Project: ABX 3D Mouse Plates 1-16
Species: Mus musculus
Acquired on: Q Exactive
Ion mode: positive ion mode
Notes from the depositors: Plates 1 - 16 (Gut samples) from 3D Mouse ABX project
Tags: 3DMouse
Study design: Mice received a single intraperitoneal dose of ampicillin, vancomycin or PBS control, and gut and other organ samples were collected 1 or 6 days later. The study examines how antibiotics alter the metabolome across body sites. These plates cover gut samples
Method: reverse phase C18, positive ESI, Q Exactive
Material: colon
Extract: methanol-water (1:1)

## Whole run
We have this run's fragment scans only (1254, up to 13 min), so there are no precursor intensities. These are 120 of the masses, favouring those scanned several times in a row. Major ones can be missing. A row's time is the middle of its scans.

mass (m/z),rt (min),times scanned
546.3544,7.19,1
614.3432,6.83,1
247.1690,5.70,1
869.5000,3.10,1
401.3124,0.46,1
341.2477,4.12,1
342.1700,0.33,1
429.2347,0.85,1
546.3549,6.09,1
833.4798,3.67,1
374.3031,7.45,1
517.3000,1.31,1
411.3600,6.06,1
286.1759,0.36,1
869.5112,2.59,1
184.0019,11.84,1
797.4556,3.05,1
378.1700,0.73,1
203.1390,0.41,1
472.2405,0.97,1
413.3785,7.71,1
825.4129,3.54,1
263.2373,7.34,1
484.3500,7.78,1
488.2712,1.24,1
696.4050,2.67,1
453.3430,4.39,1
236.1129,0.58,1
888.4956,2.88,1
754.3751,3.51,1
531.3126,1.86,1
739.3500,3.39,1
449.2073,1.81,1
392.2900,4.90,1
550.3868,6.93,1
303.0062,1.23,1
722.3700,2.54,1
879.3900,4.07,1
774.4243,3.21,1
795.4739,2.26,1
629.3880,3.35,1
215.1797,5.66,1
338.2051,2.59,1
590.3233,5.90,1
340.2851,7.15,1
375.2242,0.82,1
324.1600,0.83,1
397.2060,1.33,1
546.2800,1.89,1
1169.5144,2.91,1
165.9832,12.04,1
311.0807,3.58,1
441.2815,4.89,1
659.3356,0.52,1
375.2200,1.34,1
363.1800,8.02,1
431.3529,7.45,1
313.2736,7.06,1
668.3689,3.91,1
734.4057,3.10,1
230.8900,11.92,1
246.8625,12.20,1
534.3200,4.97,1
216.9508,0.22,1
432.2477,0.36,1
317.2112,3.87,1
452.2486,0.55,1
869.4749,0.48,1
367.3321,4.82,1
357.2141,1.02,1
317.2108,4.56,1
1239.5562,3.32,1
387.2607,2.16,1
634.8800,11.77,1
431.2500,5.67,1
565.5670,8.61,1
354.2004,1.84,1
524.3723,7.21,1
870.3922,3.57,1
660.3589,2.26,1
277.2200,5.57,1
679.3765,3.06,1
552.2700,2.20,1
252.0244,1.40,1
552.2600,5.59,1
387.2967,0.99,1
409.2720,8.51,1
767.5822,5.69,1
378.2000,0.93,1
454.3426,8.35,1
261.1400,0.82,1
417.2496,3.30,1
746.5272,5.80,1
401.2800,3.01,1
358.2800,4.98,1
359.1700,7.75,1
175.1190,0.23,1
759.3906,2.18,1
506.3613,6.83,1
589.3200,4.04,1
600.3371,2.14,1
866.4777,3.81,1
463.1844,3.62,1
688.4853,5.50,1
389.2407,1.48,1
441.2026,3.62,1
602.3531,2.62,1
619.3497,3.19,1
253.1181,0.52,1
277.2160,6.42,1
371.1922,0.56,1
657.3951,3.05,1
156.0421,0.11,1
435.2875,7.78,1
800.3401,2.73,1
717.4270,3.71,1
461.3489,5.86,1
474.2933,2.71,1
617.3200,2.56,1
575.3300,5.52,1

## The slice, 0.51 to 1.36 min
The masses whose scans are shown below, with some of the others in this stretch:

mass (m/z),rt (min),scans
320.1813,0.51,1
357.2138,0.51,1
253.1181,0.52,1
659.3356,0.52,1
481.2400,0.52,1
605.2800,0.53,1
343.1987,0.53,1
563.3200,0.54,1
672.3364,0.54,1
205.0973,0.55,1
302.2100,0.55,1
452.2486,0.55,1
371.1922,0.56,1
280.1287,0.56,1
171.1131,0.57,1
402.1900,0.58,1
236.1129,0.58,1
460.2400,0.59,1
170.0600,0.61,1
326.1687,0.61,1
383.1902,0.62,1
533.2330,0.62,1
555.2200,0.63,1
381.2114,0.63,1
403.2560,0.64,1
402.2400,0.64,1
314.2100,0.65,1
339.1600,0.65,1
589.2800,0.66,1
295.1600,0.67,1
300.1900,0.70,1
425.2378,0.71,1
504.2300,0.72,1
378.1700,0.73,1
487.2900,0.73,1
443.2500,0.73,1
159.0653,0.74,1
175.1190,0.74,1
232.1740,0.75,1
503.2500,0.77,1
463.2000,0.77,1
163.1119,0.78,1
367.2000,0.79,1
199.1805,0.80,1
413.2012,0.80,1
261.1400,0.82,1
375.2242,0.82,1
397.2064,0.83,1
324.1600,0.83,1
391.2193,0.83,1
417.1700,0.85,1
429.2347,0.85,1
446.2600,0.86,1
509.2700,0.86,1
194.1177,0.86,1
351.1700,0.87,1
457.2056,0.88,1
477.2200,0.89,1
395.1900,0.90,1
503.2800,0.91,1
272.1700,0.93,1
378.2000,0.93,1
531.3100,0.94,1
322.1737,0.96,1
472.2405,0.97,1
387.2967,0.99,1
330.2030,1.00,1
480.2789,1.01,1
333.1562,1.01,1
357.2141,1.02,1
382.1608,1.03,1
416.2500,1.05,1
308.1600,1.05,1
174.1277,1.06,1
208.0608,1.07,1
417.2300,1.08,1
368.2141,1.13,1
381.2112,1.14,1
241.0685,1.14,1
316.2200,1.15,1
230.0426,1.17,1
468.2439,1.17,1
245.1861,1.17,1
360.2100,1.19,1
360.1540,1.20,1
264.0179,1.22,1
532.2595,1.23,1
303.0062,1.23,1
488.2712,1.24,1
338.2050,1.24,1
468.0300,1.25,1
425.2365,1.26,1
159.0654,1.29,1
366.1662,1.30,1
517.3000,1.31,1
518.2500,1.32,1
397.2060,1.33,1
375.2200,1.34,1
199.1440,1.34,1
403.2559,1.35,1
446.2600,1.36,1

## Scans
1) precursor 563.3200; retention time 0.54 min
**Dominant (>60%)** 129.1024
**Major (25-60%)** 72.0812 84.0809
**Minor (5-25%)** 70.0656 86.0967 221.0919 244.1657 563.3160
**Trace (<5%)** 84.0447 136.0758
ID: Best ion formula, uncertain: C27H43N6O7+. This ion alone may not settle the call.
Assigned peaks: m/z 563.3160 C27H43N6O7+ (precursor); m/z 244.1657 C11H22N3O3+; m/z 221.0919 C11H13N2O3+; m/z 136.0758 C8H10NO+; m/z 129.1024 C6H13N2O+; m/z 86.0967 C5H12N+; m/z 84.0809 C5H10N+; m/z 84.0447 C4H6NO+; m/z 72.0812 C4H10N+; m/z 70.0656 C4H8N+

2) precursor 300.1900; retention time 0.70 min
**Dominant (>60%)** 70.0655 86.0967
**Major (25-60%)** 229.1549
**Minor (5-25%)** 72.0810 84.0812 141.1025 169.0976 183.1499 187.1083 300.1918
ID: Tentatively Ala-Pro-Ile, CCC(C)C(NC(=O)C1CCCN1C(=O)C(C)N)C(=O)O or a related isomer (C14H25N3O4, [M+H]+). Likely class: Carboxylic acids and derivatives.
Chance of each structure for C14H25N3O4 [M+H]+: 0.10 Ala-Pro-Ile, CCC(C)C(NC(=O)C1CCCN1C(=O)C(C)N)C(=O)O; 0.05 Ala-Pro-Leu, CC(C)CC(NC(=O)C1CCCN1C(=O)C(C)N)C(=O)O; 0.85 not listed
Assigned peaks: m/z 300.1918 C14H26N3O4+ (precursor); m/z 229.1549 C11H21N2O3+ loss of C3H5NO; m/z 187.1083 C8H15N2O3+; m/z 183.1499 C10H19N2O+; m/z 169.0976 C8H13N2O2+; m/z 141.1025 C7H13N2O+; m/z 86.0967 C5H12N+; m/z 84.0812 C5H10N+; m/z 72.0810 C4H10N+; m/z 70.0655 C4H8N+

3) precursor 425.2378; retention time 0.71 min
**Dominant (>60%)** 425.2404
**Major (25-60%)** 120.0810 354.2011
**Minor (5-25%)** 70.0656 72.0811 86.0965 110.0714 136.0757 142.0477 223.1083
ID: Best ion formula, uncertain: C18H34N4NaO6+.
Assigned peaks: m/z 425.2404 C18H34N4NaO6+ (precursor); m/z 354.2011 C15H29N3NaO5+ loss of C3H5NO; m/z 223.1083 C11H15N2O3+; m/z 142.0477 C4H9NNaO3+; m/z 136.0757 C8H10NO+; m/z 120.0810 C8H10N+; m/z 110.0714 C5H8N3+; m/z 86.0965 C5H12N+; m/z 72.0811 C4H10N+; m/z 70.0656 C4H8N+

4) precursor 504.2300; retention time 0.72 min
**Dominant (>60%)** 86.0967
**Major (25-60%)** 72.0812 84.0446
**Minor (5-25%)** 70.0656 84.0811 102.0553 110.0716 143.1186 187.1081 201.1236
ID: Best ion formula, uncertain: C20H34N5O10+.
Assigned peaks: m/z 201.1236 C9H17N2O3+; m/z 187.1081 C8H15N2O3+; m/z 143.1186 C7H15N2O+; m/z 110.0716 C5H8N3+; m/z 102.0553 C4H8NO2+; m/z 86.0967 C5H12N+; m/z 84.0811 C5H10N+; m/z 84.0446 C4H6NO+; m/z 72.0812 C4H10N+; m/z 70.0656 C4H8N+

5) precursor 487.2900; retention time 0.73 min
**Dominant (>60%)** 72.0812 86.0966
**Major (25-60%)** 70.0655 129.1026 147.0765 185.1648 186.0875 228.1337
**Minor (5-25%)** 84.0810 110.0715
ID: Best ion formula, uncertain: C21H39N6O7+. This scan alone may not settle the call.
Assigned peaks: m/z 186.0875 C7H12N3O3+; m/z 185.1648 C10H21N2O+; m/z 147.0765 C5H11N2O3+; m/z 129.1026 C6H13N2O+; m/z 110.0715 C5H8N3+; m/z 86.0966 C5H12N+; m/z 84.0810 C5H10N+; m/z 72.0812 C4H10N+; m/z 70.0655 C4H8N+

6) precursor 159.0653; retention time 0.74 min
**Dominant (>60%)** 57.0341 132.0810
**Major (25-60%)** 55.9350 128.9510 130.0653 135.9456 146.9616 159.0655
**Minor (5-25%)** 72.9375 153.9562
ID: Best ion formula, uncertain: C7H11O4+. This scan alone may not settle the call. Some main peaks are unassigned, so the spectrum may be mixed.

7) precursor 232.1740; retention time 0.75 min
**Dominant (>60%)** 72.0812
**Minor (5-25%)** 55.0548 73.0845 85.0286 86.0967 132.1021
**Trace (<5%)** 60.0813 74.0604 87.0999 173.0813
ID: Likely formula C11H22N2O3 ([M+H]+, ion C11H23N2O3+). Likely class: Carboxylic acids and derivatives. What was isolated is the M+1 isotope of that ion.

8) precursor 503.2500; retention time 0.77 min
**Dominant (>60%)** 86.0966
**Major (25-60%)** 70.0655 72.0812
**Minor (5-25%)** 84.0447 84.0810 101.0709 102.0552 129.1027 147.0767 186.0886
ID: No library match. Formula candidates: C25H35N4O7+ 0.11. By mass alone: 147.0767 C5H11N2O3+, 129.1027 C6H13N2O+, 102.0552 C4H8NO2+, 101.0709 C4H9N2O+, 86.0966 C5H12N+, 84.0810 C5H10N+, 84.0447 C4H6NO+, 72.0812 C4H10N+, 70.0655 C4H8N+. Possible markers: 86.0966 (leucine or isoleucine immonium), 84.0447 (glutamate or glutamine fragment), 70.0655 (proline immonium).

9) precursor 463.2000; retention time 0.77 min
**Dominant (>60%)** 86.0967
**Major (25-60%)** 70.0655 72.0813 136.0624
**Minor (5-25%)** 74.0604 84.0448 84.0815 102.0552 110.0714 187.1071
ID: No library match. No formula scored well. By mass alone: 110.0714 C5H8N3+, 102.0552 C4H8NO2+, 86.0967 C5H12N+, 84.0815 C5H10N+, 84.0448 C4H6NO+, 74.0604 C3H8NO+, 72.0813 C4H10N+, 70.0655 C4H8N+. Possible markers: 86.0967 (leucine or isoleucine immonium), 84.0448 (glutamate or glutamine fragment), 70.0655 (proline immonium).

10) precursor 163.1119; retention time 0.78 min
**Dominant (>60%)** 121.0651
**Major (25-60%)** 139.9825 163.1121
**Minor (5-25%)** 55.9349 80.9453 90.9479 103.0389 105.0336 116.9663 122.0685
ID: Likely formula C11H14O ([M+H]+, ion C11H15O+).
Chance of each structure for C11H14O [M+H]+: 0.44 4'-Isopropylacetophenone, CC(=O)c1ccc(C(C)C)cc1; 0.56 not listed
Assigned peaks: m/z 163.1121 C11H15O+ (precursor); m/z 121.0651 C8H9O+ loss of C3H6; m/z 105.0336 C7H5O+ loss of C4H10

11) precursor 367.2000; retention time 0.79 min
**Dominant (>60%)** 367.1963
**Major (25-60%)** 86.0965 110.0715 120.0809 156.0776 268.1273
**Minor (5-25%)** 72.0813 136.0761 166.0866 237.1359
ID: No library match. No formula scored well. By mass alone: 136.0761 C8H10NO+, 120.0809 C8H10N+, 110.0715 C5H8N3+, 86.0965 C5H12N+, 72.0813 C4H10N+. Possible markers: 136.0761 (tyrosine immonium), 120.0809 (phenylalanine immonium), 110.0715 (histidine immonium).

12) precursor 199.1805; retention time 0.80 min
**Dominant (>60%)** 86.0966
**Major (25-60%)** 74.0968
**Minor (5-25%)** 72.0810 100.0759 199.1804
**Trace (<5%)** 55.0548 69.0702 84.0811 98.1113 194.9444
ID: Ion formula C11H23N2O+; adduct and structure open. This scan alone may not settle the call.
Assigned peaks: m/z 199.1804 C11H23N2O+ (precursor); m/z 100.0759 C5H10NO+ loss of C6H13N; m/z 86.0966 C5H12N+; m/z 74.0968 C4H12N+; m/z 72.0810 C4H10N+

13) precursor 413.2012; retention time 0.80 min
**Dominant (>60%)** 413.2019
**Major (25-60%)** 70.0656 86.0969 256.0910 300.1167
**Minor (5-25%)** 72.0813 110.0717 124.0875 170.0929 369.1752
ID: Likely formula C16H30N4O7 ([M+Na]+, ion C16H30N4NaO7+).
Assigned peaks: m/z 413.2019 C16H30N4NaO7+ (precursor); m/z 369.1752 C14H26N4NaO6+ loss of C2H4O; m/z 300.1167 C10H19N3NaO6+; m/z 256.0910 C8H15N3NaO5+; m/z 170.0929 C7H12N3O2+; m/z 124.0875 C6H10N3+; m/z 110.0717 C5H8N3+; m/z 86.0969 C5H12N+; m/z 72.0813 C4H10N+; m/z 70.0656 C4H8N+

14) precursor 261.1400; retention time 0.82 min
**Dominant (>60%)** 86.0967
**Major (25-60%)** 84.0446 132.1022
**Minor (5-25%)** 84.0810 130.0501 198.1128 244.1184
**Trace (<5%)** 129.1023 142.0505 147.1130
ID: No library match. No formula scored well. By mass alone: 132.1022 C6H14NO2+, 86.0967 C5H12N+, 84.0810 C5H10N+, 84.0446 C4H6NO+. Possible markers: 86.0967 (leucine or isoleucine immonium), 84.0446 (glutamate or glutamine fragment).

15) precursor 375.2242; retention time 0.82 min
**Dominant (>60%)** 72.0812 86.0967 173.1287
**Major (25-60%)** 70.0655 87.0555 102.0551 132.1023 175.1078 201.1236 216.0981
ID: Best ion formula, uncertain: C16H31N4O6+. This scan alone may not settle the call.
Chance of each structure for C16H30N4O6 [M+H]+: 0.10 glutamylvalyllysine, CC(C)C(NC(=O)C(N)CCC(=O)O)C(=O)NC(CCCCN)C(=O)O; 0.05 isoleucylaspartyllysine, CCC(C)C(N)C(=O)NC(CC(=O)O)C(=O)NC(CCCCN)C(=O)O; 0.04 valylglutamyllysine, CC(C)C(N)C(=O)NC(CCC(=O)O)C(=O)NC(CCCCN)C(=O)O; 0.03 aspartylleucyllysine, CC(C)CC(NC(=O)C(N)CC(=O)O)C(=O)NC(CCCCN)C(=O)O; 0.78 not listed
Assigned peaks: m/z 216.0981 C8H14N3O4+; m/z 201.1236 C9H17N2O3+; m/z 175.1078 C7H15N2O3+; m/z 173.1287 C8H17N2O2+; m/z 132.1023 C6H14NO2+; m/z 102.0551 C4H8NO2+; m/z 87.0555 C3H7N2O+; m/z 86.0967 C5H12N+; m/z 72.0812 C4H10N+; m/z 70.0655 C4H8N+

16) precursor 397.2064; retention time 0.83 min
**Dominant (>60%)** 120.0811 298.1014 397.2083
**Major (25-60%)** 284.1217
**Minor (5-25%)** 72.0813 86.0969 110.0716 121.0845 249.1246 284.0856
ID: Best ion formula, uncertain: C16H30N4NaO6+.
Assigned peaks: m/z 397.2083 C16H30N4NaO6+ (precursor); m/z 298.1014 C10H17N3NaO6+ loss of C6H13N; m/z 284.1217 C10H19N3NaO5+; m/z 284.0856 C9H15N3NaO6+; m/z 249.1246 C13H17N2O3+; m/z 120.0811 C8H10N+; m/z 110.0716 C5H8N3+; m/z 86.0969 C5H12N+; m/z 72.0813 C4H10N+

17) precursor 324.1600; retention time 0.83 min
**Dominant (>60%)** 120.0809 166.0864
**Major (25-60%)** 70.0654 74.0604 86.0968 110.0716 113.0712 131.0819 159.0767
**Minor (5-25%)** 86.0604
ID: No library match. No formula scored well. By mass alone: 159.0767 C6H11N2O3+, 131.0819 C5H11N2O2+, 120.0809 C8H10N+, 113.0712 C5H9N2O+, 110.0716 C5H8N3+, 86.0968 C5H12N+, 86.0604 C4H8NO+, 74.0604 C3H8NO+, 70.0654 C4H8N+. Possible markers: 120.0809 (phenylalanine immonium), 110.0716 (histidine immonium), 86.0968 (leucine or isoleucine immonium).

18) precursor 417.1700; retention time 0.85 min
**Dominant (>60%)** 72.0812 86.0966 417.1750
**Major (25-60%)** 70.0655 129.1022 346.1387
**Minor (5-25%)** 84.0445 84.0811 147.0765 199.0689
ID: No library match. No formula scored well. By mass alone: 147.0765 C5H11N2O3+, 86.0966 C5H12N+, 84.0811 C5H10N+, 84.0445 C4H6NO+, 72.0812 C4H10N+, 70.0655 C4H8N+. Possible markers: 86.0966 (leucine or isoleucine immonium), 84.0811 (lysine or pipecolate immonium), 84.0445 (glutamate or glutamine fragment).

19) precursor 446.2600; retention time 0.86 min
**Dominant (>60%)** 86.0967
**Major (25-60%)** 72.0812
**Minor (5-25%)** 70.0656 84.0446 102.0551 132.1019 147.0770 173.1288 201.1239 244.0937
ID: Likely formula C19H35N5O7 ([M+H]+, ion C19H36N5O7+). This scan alone may not settle the call.
Chance of each structure for C19H35N5O7 [M+H]+: 0.08 CC(C)CC(NC(=O)C(CO)NC(=O)C(CCC(N)=O)NC(=O)C(N)C(C)C)C(=O)O (in silico); 0.04 CCC(C)C(NC(=O)C(CO)NC(=O)C(CCC(N)=O)NC(=O)C(N)C(C)C)C(=O)O (in silico); 0.88 not listed
Assigned peaks: m/z 244.0937 C9H14N3O5+; m/z 201.1239 C9H17N2O3+; m/z 173.1288 C8H17N2O2+; m/z 147.0770 C5H11N2O3+; m/z 132.1019 C6H14NO2+; m/z 102.0551 C4H8NO2+; m/z 86.0967 C5H12N+; m/z 84.0446 C4H6NO+; m/z 72.0812 C4H10N+; m/z 70.0656 C4H8N+

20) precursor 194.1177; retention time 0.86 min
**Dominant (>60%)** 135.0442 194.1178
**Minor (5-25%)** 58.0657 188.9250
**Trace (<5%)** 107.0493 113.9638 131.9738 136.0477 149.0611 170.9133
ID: Tentatively (4-carboxyphenyl)methyl-trimethylazanium, C[N+](C)(C)Cc1ccc(C(=O)O)cc1 or a related isomer (C11H16NO2, [M]+).
Chance of each structure for C11H16NO2 [M]+: 0.43 (4-carboxyphenyl)methyl-trimethylazanium, C[N+](C)(C)Cc1ccc(C(=O)O)cc1; 0.03 (3-carboxyphenyl)methyl-trimethylazanium, C[N+](C)(C)Cc1cccc(C(=O)O)c1; 0.54 not listed
Assigned peaks: m/z 194.1178 C11H16NO2+ (precursor); m/z 135.0442 C8H7O2+ loss of C3H9N; m/z 107.0493 C7H7O+ loss of C4H9NO; m/z 58.0657 C3H8N+

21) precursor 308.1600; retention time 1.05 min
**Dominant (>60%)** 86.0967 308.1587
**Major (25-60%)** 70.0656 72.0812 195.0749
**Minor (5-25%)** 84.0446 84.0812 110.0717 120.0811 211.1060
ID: Best ion formula, uncertain: C13H23N3NaO4+. This scan alone may not settle the call.
Assigned peaks: m/z 308.1587 C13H23N3NaO4+ (precursor); m/z 211.1060 C8H16N2NaO3+ loss of C5H7NO; m/z 195.0749 C7H12N2NaO3+; m/z 120.0811 C8H10N+; m/z 110.0717 C5H8N3+; m/z 86.0967 C5H12N+; m/z 84.0812 C5H10N+; m/z 84.0446 C4H6NO+; m/z 72.0812 C4H10N+; m/z 70.0656 C4H8N+

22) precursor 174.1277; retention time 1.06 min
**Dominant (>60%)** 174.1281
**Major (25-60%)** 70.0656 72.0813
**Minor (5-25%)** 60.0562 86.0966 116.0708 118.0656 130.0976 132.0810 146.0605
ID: Likely formula C12H15N ([M+H]+, ion C12H16N+).
Chance of each structure for C12H15N [M+H]+: 0.17 2,2,4-Trimethyl-1,2-dihydroquinoline, CC1=CC(C)(C)Nc2ccccc21; 0.83 not listed
Assigned peaks: m/z 174.1281 C12H16N+ (precursor); m/z 132.0810 C9H10N+ loss of C3H6; m/z 118.0656 C8H8N+ loss of C4H8; m/z 86.0966 C5H12N+ loss of C7H4; m/z 72.0813 C4H10N+; m/z 70.0656 C4H8N+

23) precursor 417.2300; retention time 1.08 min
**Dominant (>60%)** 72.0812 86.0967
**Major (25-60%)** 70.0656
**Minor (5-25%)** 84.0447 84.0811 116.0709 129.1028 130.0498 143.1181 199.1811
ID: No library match. Formula candidates: C23H34N2O3P+ 0.44. By mass alone: 143.1181 C7H15N2O+, 130.0498 C5H8NO3+, 129.1028 C6H13N2O+, 116.0709 C5H10NO2+, 86.0967 C5H12N+, 84.0811 C5H10N+, 84.0447 C4H6NO+, 72.0812 C4H10N+, 70.0656 C4H8N+. Possible markers: 86.0967 (leucine or isoleucine immonium), 70.0656 (proline immonium).

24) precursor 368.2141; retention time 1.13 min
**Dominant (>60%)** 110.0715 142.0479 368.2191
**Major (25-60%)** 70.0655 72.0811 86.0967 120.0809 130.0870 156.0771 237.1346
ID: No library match. No formula scored well. By mass alone: 156.0771 C6H10N3O2+, 130.0870 C6H12NO2+, 120.0809 C8H10N+, 110.0715 C5H8N3+, 86.0967 C5H12N+, 72.0811 C4H10N+, 70.0655 C4H8N+. Possible markers: 120.0809 (phenylalanine immonium), 110.0715 (histidine immonium), 86.0967 (leucine or isoleucine immonium).

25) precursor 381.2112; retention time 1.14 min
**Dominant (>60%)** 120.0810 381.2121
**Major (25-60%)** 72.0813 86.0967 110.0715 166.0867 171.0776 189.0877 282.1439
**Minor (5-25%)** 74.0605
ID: Tentatively Gln-Val-Leu, CC(C)CC(NC(=O)C(NC(=O)C(N)CCC(N)=O)C(C)C)C(=O)O or a related isomer (C16H30N4O5, [M+Na]+). This ion alone may not settle the call.
Assigned peaks: m/z 381.2121 C16H30N4NaO5+ (precursor); m/z 282.1439 C11H21N3NaO4+ loss of C5H9NO; m/z 189.0877 C7H13N2O4+; m/z 166.0867 C9H12NO2+; m/z 120.0810 C8H10N+; m/z 110.0715 C5H8N3+; m/z 86.0967 C5H12N+; m/z 74.0605 C3H8NO+; m/z 72.0813 C4H10N+

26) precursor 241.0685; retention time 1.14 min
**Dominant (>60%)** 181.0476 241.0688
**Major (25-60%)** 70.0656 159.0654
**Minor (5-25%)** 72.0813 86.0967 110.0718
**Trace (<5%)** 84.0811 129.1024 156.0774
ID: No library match. No formula scored well. Mass differences fit C2H4O2 to 181.0476. By mass alone: 70.0656 C4H8N+. Possible markers: 70.0656 (proline immonium).

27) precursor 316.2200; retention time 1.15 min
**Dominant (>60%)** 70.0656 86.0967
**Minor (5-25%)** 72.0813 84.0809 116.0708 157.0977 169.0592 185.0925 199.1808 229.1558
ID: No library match. No formula scored well. By mass alone: 116.0708 C5H10NO2+, 86.0967 C5H12N+, 84.0809 C5H10N+, 72.0813 C4H10N+, 70.0656 C4H8N+. Possible markers: 86.0967 (leucine or isoleucine immonium), 70.0656 (proline immonium).

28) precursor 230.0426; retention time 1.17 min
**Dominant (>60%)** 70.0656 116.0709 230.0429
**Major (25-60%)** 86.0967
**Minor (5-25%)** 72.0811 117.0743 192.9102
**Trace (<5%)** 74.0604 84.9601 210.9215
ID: Best ion formula, uncertain: C10H9NNaO4+. This ion alone may not settle the call.

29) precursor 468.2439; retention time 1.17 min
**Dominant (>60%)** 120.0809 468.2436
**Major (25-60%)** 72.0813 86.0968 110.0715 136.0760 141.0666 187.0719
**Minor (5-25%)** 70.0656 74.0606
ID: Likely formula C19H35N5O7 ([M+Na]+, ion C19H35N5NaO7+). This ion alone may not settle the call.
Assigned peaks: m/z 468.2436 C19H35N5NaO7+ (precursor); m/z 187.0719 C7H11N2O4+; m/z 141.0666 C6H9N2O2+; m/z 136.0760 C8H10NO+; m/z 120.0809 C8H10N+; m/z 110.0715 C5H8N3+; m/z 86.0968 C5H12N+; m/z 74.0606 C3H8NO+; m/z 72.0813 C4H10N+; m/z 70.0656 C4H8N+

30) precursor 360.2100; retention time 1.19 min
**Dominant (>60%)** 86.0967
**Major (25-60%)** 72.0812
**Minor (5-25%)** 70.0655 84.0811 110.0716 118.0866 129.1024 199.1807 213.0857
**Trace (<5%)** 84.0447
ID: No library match. No formula scored well. By mass alone: 129.1024 C6H13N2O+, 118.0866 C5H12NO2+, 110.0716 C5H8N3+, 86.0967 C5H12N+, 84.0811 C5H10N+, 72.0812 C4H10N+, 70.0655 C4H8N+. Possible markers: 86.0967 (leucine or isoleucine immonium).

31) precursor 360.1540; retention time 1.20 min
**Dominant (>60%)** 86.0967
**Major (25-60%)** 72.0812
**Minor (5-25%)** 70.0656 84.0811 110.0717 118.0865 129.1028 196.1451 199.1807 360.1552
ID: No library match. No formula scored well. By mass alone: 129.1028 C6H13N2O+, 118.0865 C5H12NO2+, 86.0967 C5H12N+, 84.0811 C5H10N+, 72.0812 C4H10N+, 70.0656 C4H8N+. Possible markers: 86.0967 (leucine or isoleucine immonium), 70.0656 (proline immonium).

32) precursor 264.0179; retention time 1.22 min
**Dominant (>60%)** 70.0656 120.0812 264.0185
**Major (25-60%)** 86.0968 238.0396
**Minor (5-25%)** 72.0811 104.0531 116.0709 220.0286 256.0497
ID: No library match. No formula scored well. Mass differences fit CO2 to 220.0286. By mass alone: 70.0656 C4H8N+. Possible markers: 70.0656 (proline immonium).

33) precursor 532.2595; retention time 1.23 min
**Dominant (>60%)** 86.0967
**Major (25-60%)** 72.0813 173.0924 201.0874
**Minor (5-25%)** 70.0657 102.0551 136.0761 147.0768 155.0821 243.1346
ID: Best ion formula, uncertain: C22H38N5O10+.
Assigned peaks: m/z 243.1346 C11H19N2O4+; m/z 201.0874 C8H13N2O4+; m/z 173.0924 C7H13N2O3+; m/z 155.0821 C7H11N2O2+; m/z 147.0768 C5H11N2O3+; m/z 136.0761 C8H10NO+; m/z 102.0551 C4H8NO2+; m/z 86.0967 C5H12N+; m/z 72.0813 C4H10N+; m/z 70.0657 C4H8N+

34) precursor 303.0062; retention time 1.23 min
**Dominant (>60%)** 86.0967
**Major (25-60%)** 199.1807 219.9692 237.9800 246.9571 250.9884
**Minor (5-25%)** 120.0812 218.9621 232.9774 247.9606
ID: Likely inorganic or metal-containing ion.

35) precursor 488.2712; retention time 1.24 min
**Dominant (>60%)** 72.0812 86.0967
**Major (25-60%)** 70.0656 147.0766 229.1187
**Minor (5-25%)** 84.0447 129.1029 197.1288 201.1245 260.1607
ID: Best ion formula, uncertain: C21H38N5O8+.
Assigned peaks: m/z 260.1607 C11H22N3O4+; m/z 229.1187 C10H17N2O4+; m/z 201.1245 C9H17N2O3+; m/z 197.1288 C10H17N2O2+; m/z 147.0766 C5H11N2O3+; m/z 129.1029 C6H13N2O+; m/z 86.0967 C5H12N+; m/z 84.0447 C4H6NO+; m/z 72.0812 C4H10N+; m/z 70.0656 C4H8N+

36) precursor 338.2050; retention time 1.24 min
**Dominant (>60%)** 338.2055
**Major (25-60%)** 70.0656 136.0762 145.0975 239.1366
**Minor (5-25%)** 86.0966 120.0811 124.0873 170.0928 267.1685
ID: Best ion formula, uncertain: C15H29N3NaO4+.
Assigned peaks: m/z 338.2055 C15H29N3NaO4+ (precursor); m/z 267.1685 C12H24N2NaO3+ loss of C3H5NO; m/z 239.1366 C10H20N2NaO3+ loss of C5H9NO; m/z 170.0928 C7H12N3O2+; m/z 145.0975 C6H13N2O2+; m/z 136.0762 C8H10NO+; m/z 124.0873 C6H10N3+; m/z 120.0811 C8H10N+; m/z 86.0966 C5H12N+; m/z 70.0656 C4H8N+

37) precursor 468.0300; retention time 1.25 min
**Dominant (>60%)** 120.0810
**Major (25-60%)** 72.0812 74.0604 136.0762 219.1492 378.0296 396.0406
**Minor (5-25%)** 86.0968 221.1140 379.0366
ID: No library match. Formula candidates: C14H19N3O9PS2+ 0.10. By mass alone: 136.0762 C8H10NO+, 120.0810 C8H10N+, 86.0968 C5H12N+, 74.0604 C3H8NO+, 72.0812 C4H10N+. Possible markers: 136.0762 (tyrosine immonium), 120.0810 (phenylalanine immonium), 86.0968 (leucine or isoleucine immonium).

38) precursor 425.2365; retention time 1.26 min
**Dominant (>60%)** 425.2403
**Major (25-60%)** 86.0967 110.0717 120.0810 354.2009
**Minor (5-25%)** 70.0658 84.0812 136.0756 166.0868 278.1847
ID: Likely formula C18H34N4O6 ([M+Na]+, ion C18H34N4NaO6+). This ion alone may not settle the call.
Assigned peaks: m/z 425.2403 C18H34N4NaO6+ (precursor); m/z 354.2009 C15H29N3NaO5+ loss of C3H5NO; m/z 278.1847 C13H25N3NaO2+; m/z 166.0868 C9H12NO2+; m/z 136.0756 C8H10NO+; m/z 120.0810 C8H10N+; m/z 110.0717 C5H8N3+; m/z 86.0967 C5H12N+; m/z 84.0812 C5H10N+; m/z 70.0658 C4H8N+

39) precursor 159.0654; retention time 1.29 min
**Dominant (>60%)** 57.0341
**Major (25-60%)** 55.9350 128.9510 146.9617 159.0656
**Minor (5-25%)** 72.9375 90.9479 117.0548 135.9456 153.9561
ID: Best ion formula, uncertain: C7H11O4+. Some main peaks are unassigned, so the spectrum may be mixed.

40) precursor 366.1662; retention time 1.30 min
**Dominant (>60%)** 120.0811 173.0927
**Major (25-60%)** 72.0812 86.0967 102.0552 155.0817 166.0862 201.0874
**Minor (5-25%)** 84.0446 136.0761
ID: Tentatively Glu-Ala-Phe, CC(NC(=O)C(N)CCC(=O)O)C(=O)NC(Cc1ccccc1)C(=O)O or a related isomer (C17H23N3O6, [M+H]+).
Chance of each structure for C17H23N3O6 [M+H]+: 0.42 Glu-Ala-Phe, CC(NC(=O)C(N)CCC(=O)O)C(=O)NC(Cc1ccccc1)C(=O)O; 0.58 not listed
Assigned peaks: m/z 201.0874 C8H13N2O4+; m/z 173.0927 C7H13N2O3+; m/z 166.0862 C9H12NO2+; m/z 155.0817 C7H11N2O2+; m/z 136.0761 C8H10NO+; m/z 120.0811 C8H10N+; m/z 102.0552 C4H8NO2+; m/z 86.0967 C5H12N+; m/z 84.0446 C4H6NO+; m/z 72.0812 C4H10N+

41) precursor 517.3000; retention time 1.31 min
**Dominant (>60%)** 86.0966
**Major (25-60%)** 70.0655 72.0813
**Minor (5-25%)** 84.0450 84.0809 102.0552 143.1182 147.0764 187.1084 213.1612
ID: Best ion formula, uncertain: C22H41N6O8+. This scan alone may not settle the call.
Assigned peaks: m/z 213.1612 C11H21N2O2+; m/z 187.1084 C8H15N2O3+; m/z 147.0764 C5H11N2O3+; m/z 143.1182 C7H15N2O+; m/z 102.0552 C4H8NO2+; m/z 86.0966 C5H12N+; m/z 84.0809 C5H10N+; m/z 84.0450 C4H6NO+; m/z 72.0813 C4H10N+; m/z 70.0655 C4H8N+

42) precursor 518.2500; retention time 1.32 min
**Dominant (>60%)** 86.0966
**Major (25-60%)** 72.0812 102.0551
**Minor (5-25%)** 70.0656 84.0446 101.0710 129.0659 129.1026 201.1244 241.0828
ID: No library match. Formula candidates: C26H36N3O8+ 0.27. By mass alone: 129.1026 C6H13N2O+, 129.0659 C5H9N2O2+, 102.0551 C4H8NO2+, 101.0710 C4H9N2O+, 86.0966 C5H12N+, 84.0446 C4H6NO+, 72.0812 C4H10N+, 70.0656 C4H8N+. Possible markers: 86.0966 (leucine or isoleucine immonium), 70.0656 (proline immonium).

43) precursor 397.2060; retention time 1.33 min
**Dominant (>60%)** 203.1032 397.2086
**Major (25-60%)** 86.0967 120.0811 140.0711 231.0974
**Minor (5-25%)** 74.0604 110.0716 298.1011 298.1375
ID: Best ion formula, uncertain: C16H30N4NaO6+. This scan alone may not settle the call.
Assigned peaks: m/z 397.2086 C16H30N4NaO6+ (precursor); m/z 298.1375 C11H21N3NaO5+ loss of C5H9NO; m/z 298.1011 C10H17N3NaO6+ loss of C6H13N; m/z 231.0974 C9H15N2O5+; m/z 203.1032 C8H15N2O4+; m/z 140.0711 C7H10NO2+; m/z 120.0811 C8H10N+; m/z 110.0716 C5H8N3+; m/z 86.0967 C5H12N+; m/z 74.0604 C3H8NO+

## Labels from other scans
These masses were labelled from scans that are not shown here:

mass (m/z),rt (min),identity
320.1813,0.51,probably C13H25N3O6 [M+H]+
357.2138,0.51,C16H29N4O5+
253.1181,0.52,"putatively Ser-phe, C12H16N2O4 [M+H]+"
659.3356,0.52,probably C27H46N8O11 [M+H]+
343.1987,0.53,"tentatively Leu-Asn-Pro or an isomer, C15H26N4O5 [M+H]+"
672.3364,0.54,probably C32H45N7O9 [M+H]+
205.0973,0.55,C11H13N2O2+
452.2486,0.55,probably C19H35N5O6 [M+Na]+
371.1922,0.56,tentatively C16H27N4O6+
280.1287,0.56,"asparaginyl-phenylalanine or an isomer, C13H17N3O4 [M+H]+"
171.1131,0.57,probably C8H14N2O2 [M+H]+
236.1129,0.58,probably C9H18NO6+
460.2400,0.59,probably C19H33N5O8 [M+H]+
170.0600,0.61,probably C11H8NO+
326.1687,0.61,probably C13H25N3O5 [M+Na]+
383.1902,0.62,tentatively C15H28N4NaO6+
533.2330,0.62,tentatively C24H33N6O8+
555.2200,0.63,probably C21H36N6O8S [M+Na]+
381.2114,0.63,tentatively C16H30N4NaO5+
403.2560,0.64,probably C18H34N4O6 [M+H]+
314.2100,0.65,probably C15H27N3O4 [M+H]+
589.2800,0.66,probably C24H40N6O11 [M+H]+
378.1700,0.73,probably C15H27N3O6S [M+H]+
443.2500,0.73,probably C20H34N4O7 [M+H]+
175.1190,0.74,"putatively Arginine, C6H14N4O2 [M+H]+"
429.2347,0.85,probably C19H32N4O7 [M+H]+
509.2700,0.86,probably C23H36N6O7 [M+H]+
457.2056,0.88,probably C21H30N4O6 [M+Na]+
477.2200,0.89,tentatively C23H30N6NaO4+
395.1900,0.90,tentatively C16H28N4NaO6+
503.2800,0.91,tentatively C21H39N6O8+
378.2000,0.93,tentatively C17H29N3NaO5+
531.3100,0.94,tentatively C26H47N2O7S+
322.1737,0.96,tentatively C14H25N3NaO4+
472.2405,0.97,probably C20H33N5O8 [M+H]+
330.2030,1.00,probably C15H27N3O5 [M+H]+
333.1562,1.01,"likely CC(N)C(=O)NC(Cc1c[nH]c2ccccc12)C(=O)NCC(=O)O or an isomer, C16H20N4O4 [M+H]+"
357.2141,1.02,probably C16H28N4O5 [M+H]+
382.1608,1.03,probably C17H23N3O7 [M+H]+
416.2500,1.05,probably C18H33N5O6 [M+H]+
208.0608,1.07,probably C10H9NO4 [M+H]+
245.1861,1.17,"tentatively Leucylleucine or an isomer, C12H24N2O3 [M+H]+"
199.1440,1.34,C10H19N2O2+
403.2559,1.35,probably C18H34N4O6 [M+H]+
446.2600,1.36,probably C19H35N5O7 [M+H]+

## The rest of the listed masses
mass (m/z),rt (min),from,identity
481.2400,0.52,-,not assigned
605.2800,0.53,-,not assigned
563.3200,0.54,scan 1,tentatively C27H43N6O7+
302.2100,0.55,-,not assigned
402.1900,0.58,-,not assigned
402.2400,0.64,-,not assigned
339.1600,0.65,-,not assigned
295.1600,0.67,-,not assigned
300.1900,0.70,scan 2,"tentatively Ala-Pro-Ile or an isomer, C14H25N3O4 [M+H]+"
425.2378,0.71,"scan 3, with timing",probably [M+Na]+ of the molecule that gives 403.2560 (C18H34N4O6)
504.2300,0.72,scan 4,tentatively C20H34N5O10+
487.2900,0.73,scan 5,tentatively C21H39N6O7+
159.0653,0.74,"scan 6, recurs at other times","tentatively C7H11O4+ (the spectrum may be mixed) (perhaps background, or a peak's tail)"
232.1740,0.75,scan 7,perhaps an isotope peak of C11H23N2O3+
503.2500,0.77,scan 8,not assigned
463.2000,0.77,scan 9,not assigned
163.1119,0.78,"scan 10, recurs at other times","probably C11H14O [M+H]+ (perhaps background, or a peak's tail)"
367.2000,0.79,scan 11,not assigned
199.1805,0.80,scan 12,probably C11H23N2O+
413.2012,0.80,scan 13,probably C16H30N4O7 [M+Na]+
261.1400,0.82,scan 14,not assigned
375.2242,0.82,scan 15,tentatively C16H31N4O6+
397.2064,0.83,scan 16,tentatively C16H30N4NaO6+
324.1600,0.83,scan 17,not assigned
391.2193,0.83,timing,probably [M+H]+ of the molecule that gives 413.2012 (C16H30N4O7)
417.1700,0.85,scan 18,not assigned
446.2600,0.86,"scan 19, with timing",probably [M+NH4]+ of the molecule that gives 429.2347 (C19H32N4O7)
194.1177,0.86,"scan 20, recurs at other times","tentatively (4-carboxyphenyl)methyl-trimethylazanium or an isomer, C11H16NO2 [M]+, usually a lab contaminant (perhaps background, or a peak's tail)"
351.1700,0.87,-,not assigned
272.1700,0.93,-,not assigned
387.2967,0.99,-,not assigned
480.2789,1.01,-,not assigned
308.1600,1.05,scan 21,tentatively C13H23N3NaO4+
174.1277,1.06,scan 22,probably C12H15N [M+H]+
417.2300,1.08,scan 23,not assigned
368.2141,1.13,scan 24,not assigned
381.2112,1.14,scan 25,"tentatively Gln-Val-Leu or an isomer, C16H30N4O5 [M+Na]+"
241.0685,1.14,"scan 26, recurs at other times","not assigned (perhaps background, or a peak's tail)"
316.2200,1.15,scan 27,not assigned
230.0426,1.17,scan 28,tentatively C10H9NNaO4+
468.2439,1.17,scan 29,probably C19H35N5O7 [M+Na]+
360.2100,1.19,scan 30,not assigned
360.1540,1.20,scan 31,not assigned
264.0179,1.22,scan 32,not assigned
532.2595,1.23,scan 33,tentatively C22H38N5O10+
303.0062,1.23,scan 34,probably an inorganic or metal-containing ion
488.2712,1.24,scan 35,tentatively C21H38N5O8+
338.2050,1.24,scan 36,tentatively C15H29N3NaO4+
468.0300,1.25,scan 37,not assigned
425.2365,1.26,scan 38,probably C18H34N4O6 [M+Na]+
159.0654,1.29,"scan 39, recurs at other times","tentatively C7H11O4+ (the spectrum may be mixed) (perhaps background, or a peak's tail)"
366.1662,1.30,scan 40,"tentatively Glu-Ala-Phe or an isomer, C17H23N3O6 [M+H]+"
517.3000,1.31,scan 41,tentatively C22H41N6O8+
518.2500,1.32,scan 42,not assigned
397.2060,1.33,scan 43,tentatively C16H30N4NaO6+
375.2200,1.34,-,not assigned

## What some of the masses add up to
- At 0.64 min, 2 masses probably come from one molecule, C18H34N4O6: 403.2560 [M+H]+ and 425.2378 [M+Na]+.
- At 0.80 min, 2 masses probably come from one molecule, C16H30N4O7: 413.2012 [M+Na]+ and 391.2193 [M+H]+.
- At 0.85 min, 2 masses probably come from one molecule, C19H32N4O7: 429.2347 [M+H]+ and 446.2600 [M+NH4]+.